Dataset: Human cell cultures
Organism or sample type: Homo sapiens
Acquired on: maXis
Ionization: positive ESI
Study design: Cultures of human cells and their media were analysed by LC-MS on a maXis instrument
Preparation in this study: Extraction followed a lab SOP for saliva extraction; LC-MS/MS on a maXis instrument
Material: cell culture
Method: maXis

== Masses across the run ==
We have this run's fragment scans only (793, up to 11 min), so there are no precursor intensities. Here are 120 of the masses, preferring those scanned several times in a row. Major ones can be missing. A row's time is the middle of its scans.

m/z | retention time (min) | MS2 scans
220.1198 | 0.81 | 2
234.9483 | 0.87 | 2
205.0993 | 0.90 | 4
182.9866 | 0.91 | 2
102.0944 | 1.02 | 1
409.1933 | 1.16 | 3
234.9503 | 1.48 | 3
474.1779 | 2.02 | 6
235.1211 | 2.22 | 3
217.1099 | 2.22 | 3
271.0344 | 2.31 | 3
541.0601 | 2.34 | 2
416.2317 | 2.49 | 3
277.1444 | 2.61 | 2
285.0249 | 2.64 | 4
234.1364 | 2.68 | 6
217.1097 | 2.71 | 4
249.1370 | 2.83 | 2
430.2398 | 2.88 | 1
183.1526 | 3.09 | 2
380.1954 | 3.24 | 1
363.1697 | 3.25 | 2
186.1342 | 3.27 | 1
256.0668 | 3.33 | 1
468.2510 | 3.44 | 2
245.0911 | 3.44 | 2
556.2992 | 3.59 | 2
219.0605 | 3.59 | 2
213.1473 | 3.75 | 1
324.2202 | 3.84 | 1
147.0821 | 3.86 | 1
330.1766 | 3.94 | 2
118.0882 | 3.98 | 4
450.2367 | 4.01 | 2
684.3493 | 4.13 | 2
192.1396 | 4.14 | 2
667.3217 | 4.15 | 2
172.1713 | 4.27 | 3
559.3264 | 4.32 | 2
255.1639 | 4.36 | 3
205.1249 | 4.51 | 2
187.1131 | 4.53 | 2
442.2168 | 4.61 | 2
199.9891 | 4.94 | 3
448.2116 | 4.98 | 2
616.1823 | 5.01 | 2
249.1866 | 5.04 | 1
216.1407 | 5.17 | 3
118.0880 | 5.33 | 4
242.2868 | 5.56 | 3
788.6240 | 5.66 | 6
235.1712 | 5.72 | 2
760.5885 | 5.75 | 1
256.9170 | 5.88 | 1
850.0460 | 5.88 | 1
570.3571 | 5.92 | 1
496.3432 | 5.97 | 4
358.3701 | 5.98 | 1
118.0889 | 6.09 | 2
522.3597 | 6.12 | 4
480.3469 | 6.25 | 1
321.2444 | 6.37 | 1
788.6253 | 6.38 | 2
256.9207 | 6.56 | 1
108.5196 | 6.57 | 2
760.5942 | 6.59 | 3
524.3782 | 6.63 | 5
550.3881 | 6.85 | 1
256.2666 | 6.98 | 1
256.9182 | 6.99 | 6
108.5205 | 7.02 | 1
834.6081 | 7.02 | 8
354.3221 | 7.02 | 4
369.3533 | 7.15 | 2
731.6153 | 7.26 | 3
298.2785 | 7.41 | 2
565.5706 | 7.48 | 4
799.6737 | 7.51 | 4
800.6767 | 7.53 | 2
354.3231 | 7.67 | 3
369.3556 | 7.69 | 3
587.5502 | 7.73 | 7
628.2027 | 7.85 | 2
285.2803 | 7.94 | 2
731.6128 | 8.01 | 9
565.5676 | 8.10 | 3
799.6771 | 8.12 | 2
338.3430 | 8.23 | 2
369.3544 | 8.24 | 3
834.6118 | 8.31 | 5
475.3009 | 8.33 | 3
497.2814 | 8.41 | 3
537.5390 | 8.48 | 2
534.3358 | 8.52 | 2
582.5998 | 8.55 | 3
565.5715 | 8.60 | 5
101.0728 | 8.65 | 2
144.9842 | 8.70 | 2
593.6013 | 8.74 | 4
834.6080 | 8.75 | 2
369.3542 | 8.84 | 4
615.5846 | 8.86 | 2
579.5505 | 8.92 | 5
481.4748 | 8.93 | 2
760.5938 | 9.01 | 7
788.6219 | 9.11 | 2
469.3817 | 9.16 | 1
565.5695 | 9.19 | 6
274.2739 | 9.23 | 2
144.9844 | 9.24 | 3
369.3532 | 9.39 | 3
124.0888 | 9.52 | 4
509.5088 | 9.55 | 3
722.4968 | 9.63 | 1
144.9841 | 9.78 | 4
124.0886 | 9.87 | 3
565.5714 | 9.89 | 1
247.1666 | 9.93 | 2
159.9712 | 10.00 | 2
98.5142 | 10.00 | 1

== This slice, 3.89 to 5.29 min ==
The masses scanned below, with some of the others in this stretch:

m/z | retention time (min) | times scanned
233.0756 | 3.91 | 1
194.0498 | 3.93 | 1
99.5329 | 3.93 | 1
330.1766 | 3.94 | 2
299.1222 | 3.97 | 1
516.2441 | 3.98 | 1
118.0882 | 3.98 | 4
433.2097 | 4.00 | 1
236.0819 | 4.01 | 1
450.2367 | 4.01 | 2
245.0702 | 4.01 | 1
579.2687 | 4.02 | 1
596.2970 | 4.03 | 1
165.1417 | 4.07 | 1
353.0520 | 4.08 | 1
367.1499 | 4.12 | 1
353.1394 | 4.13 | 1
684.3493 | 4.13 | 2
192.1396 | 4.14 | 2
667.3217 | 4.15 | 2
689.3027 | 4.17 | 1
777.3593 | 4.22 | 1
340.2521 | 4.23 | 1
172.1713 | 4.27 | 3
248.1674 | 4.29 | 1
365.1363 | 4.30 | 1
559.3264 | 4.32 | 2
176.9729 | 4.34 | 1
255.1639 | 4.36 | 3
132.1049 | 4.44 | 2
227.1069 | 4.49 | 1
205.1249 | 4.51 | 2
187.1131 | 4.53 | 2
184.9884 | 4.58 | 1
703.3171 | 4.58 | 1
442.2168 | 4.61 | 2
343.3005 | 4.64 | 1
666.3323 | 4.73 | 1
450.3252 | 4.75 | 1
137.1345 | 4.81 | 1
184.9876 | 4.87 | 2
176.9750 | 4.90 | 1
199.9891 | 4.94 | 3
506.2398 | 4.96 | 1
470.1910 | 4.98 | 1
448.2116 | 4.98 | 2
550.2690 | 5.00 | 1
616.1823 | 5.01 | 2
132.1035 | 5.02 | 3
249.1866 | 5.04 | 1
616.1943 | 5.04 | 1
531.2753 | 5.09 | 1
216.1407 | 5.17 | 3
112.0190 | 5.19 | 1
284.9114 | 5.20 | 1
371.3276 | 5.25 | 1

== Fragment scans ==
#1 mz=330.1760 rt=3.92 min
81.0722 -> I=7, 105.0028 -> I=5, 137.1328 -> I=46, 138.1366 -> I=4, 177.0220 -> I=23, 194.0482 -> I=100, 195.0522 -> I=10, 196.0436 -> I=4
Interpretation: C16H28NO4S+; most likely C16H27NO4S as [M+H]+. No structure assigned. Confidence 0.78.
Candidates for C16H27NO4S [M+H]+, with the chance of each: CC1(C)C2CCC1(C)C(OC(=O)CCSCC(N)C(=O)O)C2 (in silico): 15%; something else: 85%

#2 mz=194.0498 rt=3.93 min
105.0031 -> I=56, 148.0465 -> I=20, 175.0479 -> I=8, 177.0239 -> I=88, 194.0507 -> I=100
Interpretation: Neutral losses: NH3 to 177.0239. Best ion formula, uncertain: C6H12NO4S+. Confidence 0.89.

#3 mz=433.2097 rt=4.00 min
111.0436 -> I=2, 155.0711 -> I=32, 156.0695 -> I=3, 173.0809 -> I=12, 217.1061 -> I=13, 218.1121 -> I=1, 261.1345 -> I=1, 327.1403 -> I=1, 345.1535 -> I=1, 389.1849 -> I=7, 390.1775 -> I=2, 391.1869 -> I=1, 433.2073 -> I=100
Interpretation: [M+H]+ of C20H32O10; best candidate, uncertain: 1,4,7,14,17,20-hexaoxacyclohexacosane-8,13,21,26-tetrone, O=C1CCCCC(=O)OCCOCCOC(=O)CCCCC(=O)OCCOCCO1. Confidence 0.65.
Candidates for C20H32O10 [M+H]+, with the chance of each: 1,4,7,14,17,20-hexaoxacyclohexacosane-8,13,21,26-tetrone, O=C1CCCCC(=O)OCCOCCOC(=O)CCCCC(=O)OCCOCCO1: 65%; something else: 35%

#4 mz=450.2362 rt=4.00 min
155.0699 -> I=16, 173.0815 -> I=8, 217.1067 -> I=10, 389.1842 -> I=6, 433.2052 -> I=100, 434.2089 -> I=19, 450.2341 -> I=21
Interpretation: Elutes with scan 3, and the two masses fit one molecule, C20H32O10, as [M+H]+ there and [M+NH4]+ here. Neutral losses: NH3 to 433.2052. Likely 1,4,7,14,17,20-hexaoxacyclohexacosane-8,13,21,26-tetrone, O=C1CCCCC(=O)OCCOCCOC(=O)CCCCC(=O)OCCOCCO1 (C20H32O10, [M+NH4]+). Confidence 0.73.
Candidates for C20H32O10 [M+NH4]+, with the chance of each: 1,4,7,14,17,20-hexaoxacyclohexacosane-8,13,21,26-tetrone, O=C1CCCCC(=O)OCCOCCOC(=O)CCCCC(=O)OCCOCCO1: 73%; something else: 27%

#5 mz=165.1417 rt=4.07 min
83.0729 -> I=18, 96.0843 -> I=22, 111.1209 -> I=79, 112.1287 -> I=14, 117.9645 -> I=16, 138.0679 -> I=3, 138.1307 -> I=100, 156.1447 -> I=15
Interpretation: Neutral losses: HCN to 138.1307. The ion is C10H17N2+. This scan alone may not settle the call. Much of the strong signal is not assigned to this ion.

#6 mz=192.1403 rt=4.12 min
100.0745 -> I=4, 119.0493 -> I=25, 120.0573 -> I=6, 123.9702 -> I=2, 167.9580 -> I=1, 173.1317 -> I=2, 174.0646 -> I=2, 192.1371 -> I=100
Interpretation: [M+H]+ of C12H17NO; best candidate, uncertain: DEET, CCN(CC)C(=O)c1cccc(C)c1. Confidence 0.51.
Candidates for C12H17NO [M+H]+, with the chance of each: DEET, CCN(CC)C(=O)c1cccc(C)c1: 51%; N,N-diethyl-4-methylbenzamide, CCN(CC)C(=O)c1ccc(C)cc1: 14%; N,N-diethyl-2-methylbenzamide, CCN(CC)C(=O)c1ccccc1C: 4%; something else: 31%

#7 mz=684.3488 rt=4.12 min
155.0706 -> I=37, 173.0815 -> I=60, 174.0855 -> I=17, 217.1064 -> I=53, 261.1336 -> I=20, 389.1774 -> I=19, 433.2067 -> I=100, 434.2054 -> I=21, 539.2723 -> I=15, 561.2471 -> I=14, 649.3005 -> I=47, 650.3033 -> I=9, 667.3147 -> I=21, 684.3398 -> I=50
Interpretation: The ion is C30H54NO16+. Confidence 0.99.

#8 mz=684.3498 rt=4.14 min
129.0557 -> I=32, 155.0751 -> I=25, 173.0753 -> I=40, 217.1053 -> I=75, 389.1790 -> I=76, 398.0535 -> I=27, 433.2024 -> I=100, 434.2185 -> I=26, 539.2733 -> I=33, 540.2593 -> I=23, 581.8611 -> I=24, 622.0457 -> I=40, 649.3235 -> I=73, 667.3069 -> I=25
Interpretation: The ion is C30H54NO16+. This scan alone may not settle the call.

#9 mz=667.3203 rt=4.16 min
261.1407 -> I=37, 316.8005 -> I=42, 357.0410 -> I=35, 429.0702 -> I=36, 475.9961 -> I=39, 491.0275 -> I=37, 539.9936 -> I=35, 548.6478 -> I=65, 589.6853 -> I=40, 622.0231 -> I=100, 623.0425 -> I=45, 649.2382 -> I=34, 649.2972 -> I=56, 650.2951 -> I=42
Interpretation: The ion is C30H51O16+. This scan alone may not settle the call. Much of the strong signal is not assigned to this ion.

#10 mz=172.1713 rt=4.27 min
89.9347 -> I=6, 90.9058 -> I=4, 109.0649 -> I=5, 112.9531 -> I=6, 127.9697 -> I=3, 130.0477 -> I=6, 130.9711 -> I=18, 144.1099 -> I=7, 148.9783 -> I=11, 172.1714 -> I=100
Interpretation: Best ion formula, uncertain: C10H22NO+.

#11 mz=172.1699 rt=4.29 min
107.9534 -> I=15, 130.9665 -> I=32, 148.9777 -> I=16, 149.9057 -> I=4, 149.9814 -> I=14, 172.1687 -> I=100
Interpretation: Best ion formula, uncertain: C10H22NO+.

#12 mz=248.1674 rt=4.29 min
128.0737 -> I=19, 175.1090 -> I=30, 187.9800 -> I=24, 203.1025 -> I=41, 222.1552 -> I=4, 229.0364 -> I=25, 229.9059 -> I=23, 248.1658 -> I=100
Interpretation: Best ion formula, uncertain: C15H22NO2+. Much of the strong signal is not assigned to this ion.

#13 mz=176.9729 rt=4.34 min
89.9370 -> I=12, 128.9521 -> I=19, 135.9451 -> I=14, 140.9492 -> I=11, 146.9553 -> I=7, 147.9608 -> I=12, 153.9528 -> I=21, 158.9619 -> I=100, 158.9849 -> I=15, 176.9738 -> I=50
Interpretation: Neutral losses: H2O to 158.9619. [M+H]+ of CH6O6P2; best candidate, uncertain: Medronic acid, O=P(O)(O)CP(=O)(O)O. Confidence 0.53.
Candidates for CH6O6P2 [M+H]+, with the chance of each: Medronic acid, O=P(O)(O)CP(=O)(O)O: 53%; something else: 47%

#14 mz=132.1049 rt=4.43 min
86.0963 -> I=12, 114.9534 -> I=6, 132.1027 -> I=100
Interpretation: C6H14NO2+; most likely C6H13NO2 as [M+H]+. No structure assigned. Confidence 0.83.

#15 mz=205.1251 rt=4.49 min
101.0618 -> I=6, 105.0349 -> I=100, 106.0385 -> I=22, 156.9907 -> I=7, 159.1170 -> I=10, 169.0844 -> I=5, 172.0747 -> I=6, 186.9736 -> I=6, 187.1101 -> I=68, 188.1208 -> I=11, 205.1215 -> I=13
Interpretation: C13H17O2+; most likely C13H16O2 as [M+H]+. No structure assigned. This scan alone may not settle the call. Confidence 0.91.
Candidates for C13H16O2 [M+H]+, with the chance of each: (1-hydroxycyclohexyl)-phenylmethanone, O=C(c1ccccc1)C1(O)CCCCC1: 46%; (2-hydroxycyclohexyl)-phenylmethanone, O=C(c1ccccc1)C1CCCCC1O: 3%; something else: 51%

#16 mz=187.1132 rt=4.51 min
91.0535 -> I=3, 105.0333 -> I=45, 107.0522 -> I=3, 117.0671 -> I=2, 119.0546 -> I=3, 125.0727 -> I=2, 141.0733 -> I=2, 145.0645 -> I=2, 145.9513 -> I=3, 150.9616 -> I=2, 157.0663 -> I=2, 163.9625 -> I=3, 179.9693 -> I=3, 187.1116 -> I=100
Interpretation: Elutes with scan 15, and the two masses fit one molecule, C13H16O2, as [M+H]+ there and [M+H-H2O]+ here. The ion is then C13H15O+.

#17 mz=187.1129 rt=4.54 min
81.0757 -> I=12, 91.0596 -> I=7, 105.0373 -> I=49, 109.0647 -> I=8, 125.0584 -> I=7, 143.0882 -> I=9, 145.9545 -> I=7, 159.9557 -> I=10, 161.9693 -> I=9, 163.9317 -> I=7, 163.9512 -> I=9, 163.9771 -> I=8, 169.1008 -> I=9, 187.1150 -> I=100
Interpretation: Elutes with scan 15, and the two masses fit one molecule, C13H16O2, as [M+H]+ there and [M+H-H2O]+ here. From this scan alone: Neutral losses: H2O to 169.1008, C6H6 to 109.0647. Formula: undetermined. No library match.

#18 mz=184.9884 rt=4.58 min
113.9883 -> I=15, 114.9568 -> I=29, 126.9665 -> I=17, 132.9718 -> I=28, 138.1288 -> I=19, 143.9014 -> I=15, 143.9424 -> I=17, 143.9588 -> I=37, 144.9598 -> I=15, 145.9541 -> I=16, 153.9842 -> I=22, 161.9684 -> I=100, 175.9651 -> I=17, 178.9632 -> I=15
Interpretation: Reads as inorganic or metal-containing ion. This scan alone may not settle the call. Confidence 0.77.

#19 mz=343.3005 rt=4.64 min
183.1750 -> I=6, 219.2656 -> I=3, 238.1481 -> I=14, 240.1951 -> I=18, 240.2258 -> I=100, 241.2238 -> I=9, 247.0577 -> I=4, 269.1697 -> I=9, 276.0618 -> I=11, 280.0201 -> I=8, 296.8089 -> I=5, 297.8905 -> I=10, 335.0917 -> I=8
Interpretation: Best ion formula, uncertain: C19H39N2O3+. This scan alone may not settle the call. Much of the strong signal is not assigned to this ion.

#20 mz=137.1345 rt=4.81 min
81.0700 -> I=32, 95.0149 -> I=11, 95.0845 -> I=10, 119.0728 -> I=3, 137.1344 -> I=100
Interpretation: The ion is C10H17+. Confidence 0.92.

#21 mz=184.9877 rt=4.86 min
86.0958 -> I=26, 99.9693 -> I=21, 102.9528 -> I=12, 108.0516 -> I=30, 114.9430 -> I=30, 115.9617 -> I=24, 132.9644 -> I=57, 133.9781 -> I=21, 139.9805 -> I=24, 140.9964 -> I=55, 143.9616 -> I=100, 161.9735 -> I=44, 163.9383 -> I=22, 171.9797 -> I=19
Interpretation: Reads as inorganic or metal-containing ion. This scan alone may not settle the call. Confidence 0.78.

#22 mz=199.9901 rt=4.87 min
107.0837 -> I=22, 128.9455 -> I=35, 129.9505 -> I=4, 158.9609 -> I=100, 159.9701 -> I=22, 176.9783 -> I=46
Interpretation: Reads as inorganic or metal-containing ion. This scan alone may not settle the call. Confidence 0.78.

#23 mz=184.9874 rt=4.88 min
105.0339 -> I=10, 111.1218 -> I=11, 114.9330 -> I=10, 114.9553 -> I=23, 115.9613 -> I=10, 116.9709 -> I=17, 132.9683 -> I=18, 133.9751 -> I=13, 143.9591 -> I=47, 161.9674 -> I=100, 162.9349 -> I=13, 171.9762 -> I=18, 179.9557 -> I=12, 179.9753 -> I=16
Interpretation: Reads as inorganic or metal-containing ion. Confidence 0.80.

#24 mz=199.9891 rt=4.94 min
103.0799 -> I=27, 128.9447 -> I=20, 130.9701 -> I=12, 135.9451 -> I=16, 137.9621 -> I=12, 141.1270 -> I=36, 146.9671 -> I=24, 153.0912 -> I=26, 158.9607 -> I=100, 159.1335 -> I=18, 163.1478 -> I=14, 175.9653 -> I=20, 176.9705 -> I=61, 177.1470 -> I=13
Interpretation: Reads as inorganic or metal-containing ion. This scan alone may not settle the call. Confidence 0.78.

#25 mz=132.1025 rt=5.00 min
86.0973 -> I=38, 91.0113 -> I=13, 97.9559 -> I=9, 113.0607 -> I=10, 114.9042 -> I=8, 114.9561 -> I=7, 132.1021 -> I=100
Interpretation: Neutral losses: CH2O2 to 86.0973. C6H14NO2+; most likely C6H13NO2 as [M+H]+. No structure assigned.

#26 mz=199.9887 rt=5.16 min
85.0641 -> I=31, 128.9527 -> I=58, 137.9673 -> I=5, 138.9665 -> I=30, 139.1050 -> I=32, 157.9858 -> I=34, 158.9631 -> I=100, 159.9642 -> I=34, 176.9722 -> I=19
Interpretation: Reads as inorganic or metal-containing ion. This scan alone may not settle the call. Confidence 0.78.

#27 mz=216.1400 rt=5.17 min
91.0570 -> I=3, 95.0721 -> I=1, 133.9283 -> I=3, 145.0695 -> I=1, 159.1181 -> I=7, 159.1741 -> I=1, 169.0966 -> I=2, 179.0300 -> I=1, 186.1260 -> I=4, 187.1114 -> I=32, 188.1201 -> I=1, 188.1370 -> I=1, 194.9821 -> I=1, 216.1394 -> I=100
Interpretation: Best ion formula, uncertain: C14H18NO+. This scan alone may not settle the call. Confidence 0.69.

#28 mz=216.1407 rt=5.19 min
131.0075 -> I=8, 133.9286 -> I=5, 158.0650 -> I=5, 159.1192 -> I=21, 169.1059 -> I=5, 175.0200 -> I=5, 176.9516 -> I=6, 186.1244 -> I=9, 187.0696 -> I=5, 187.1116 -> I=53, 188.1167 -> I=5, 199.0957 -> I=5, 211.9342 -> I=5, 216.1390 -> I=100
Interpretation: The ion is C14H18NO+. This scan alone may not settle the call. Confidence 0.97.

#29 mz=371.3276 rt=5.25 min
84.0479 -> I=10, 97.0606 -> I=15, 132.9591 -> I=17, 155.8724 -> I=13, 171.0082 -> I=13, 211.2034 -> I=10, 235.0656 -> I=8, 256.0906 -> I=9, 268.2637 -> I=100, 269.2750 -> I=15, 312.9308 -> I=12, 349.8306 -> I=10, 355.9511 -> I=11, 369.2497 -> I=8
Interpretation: Candidate ion formulas, none certain: C21H43N2O3+, score 0.08. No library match.

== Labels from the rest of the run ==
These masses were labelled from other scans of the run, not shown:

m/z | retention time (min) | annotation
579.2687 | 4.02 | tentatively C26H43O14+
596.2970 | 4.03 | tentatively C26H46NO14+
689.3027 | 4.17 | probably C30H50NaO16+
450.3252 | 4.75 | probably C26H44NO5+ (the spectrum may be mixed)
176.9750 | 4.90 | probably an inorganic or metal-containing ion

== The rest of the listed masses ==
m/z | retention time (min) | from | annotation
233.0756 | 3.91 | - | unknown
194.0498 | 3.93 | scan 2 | tentatively C6H12NO4S+
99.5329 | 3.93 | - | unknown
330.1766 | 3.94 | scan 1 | probably C16H27NO4S [M+H]+
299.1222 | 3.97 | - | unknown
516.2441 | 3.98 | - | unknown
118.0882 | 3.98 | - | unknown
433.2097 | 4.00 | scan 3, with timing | probably [M+H]+ of the molecule that gives 450.2367 (C20H32O10), usually a lab contaminant
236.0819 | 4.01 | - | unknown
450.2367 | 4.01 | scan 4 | likely 1,4,7,14,17,20-hexaoxacyclohexacosane-8,13,21,26-tetrone, C20H32O10 [M+NH4]+, usually a lab contaminant
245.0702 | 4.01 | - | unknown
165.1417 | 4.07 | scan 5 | probably C10H17N2+ (the spectrum may be mixed)
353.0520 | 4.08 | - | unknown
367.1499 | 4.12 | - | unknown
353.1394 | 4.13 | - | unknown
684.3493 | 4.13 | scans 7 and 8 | C30H54NO16+
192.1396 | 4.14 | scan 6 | tentatively DEET, C12H17NO [M+H]+
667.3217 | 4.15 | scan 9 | probably C30H51O16+ (the spectrum may be mixed)
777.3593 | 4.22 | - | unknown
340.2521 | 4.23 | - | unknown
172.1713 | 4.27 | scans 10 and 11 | tentatively C10H22NO+
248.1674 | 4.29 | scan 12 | tentatively C15H22NO2+ (the spectrum may be mixed)
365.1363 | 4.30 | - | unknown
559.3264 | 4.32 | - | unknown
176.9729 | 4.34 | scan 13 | tentatively Medronic acid, CH6O6P2 [M+H]+
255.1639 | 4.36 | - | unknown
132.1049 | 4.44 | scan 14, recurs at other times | probably C6H13NO2 [M+H]+ (perhaps background, or a peak's tail)
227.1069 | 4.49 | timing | probably [M+Na]+ of the molecule that gives 205.1249 (C13H16O2)
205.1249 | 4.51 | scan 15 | probably C13H16O2 [M+H]+
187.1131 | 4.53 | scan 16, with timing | probably [M+H-H2O]+ of the molecule that gives 205.1249 (C13H16O2)
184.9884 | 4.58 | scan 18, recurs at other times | probably an inorganic or metal-containing ion (perhaps background, or a peak's tail)
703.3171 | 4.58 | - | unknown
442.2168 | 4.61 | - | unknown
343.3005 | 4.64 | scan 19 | tentatively C19H39N2O3+ (the spectrum may be mixed)
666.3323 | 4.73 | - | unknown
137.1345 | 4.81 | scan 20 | C10H17+
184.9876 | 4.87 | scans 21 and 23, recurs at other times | probably an inorganic or metal-containing ion (perhaps background, or a peak's tail)
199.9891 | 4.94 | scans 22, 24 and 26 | probably an inorganic or metal-containing ion
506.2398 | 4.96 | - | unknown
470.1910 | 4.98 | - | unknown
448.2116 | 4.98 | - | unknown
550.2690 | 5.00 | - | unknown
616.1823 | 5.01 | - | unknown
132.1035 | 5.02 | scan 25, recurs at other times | probably C6H13NO2 [M+H]+ (perhaps background, or a peak's tail)
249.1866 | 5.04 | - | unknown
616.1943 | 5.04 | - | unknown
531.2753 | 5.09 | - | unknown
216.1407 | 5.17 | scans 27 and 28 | tentatively C14H18NO+
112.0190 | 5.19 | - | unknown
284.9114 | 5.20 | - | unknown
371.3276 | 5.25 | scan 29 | unknown

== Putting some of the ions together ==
- At 4.01 min, 2 masses probably come from one molecule, likely 1,4,7,14,17,20-hexaoxacyclohexacosane-8,13,21,26-tetrone (C20H32O10), usually a lab contaminant: 450.2367 [M+NH4]+ and 433.2097 [M+H]+.
- At 4.51 min, 3 masses probably come from one molecule, C13H16O2: 205.1249 [M+H]+, 227.1069 [M+Na]+ and 187.1131 [M+H-H2O]+.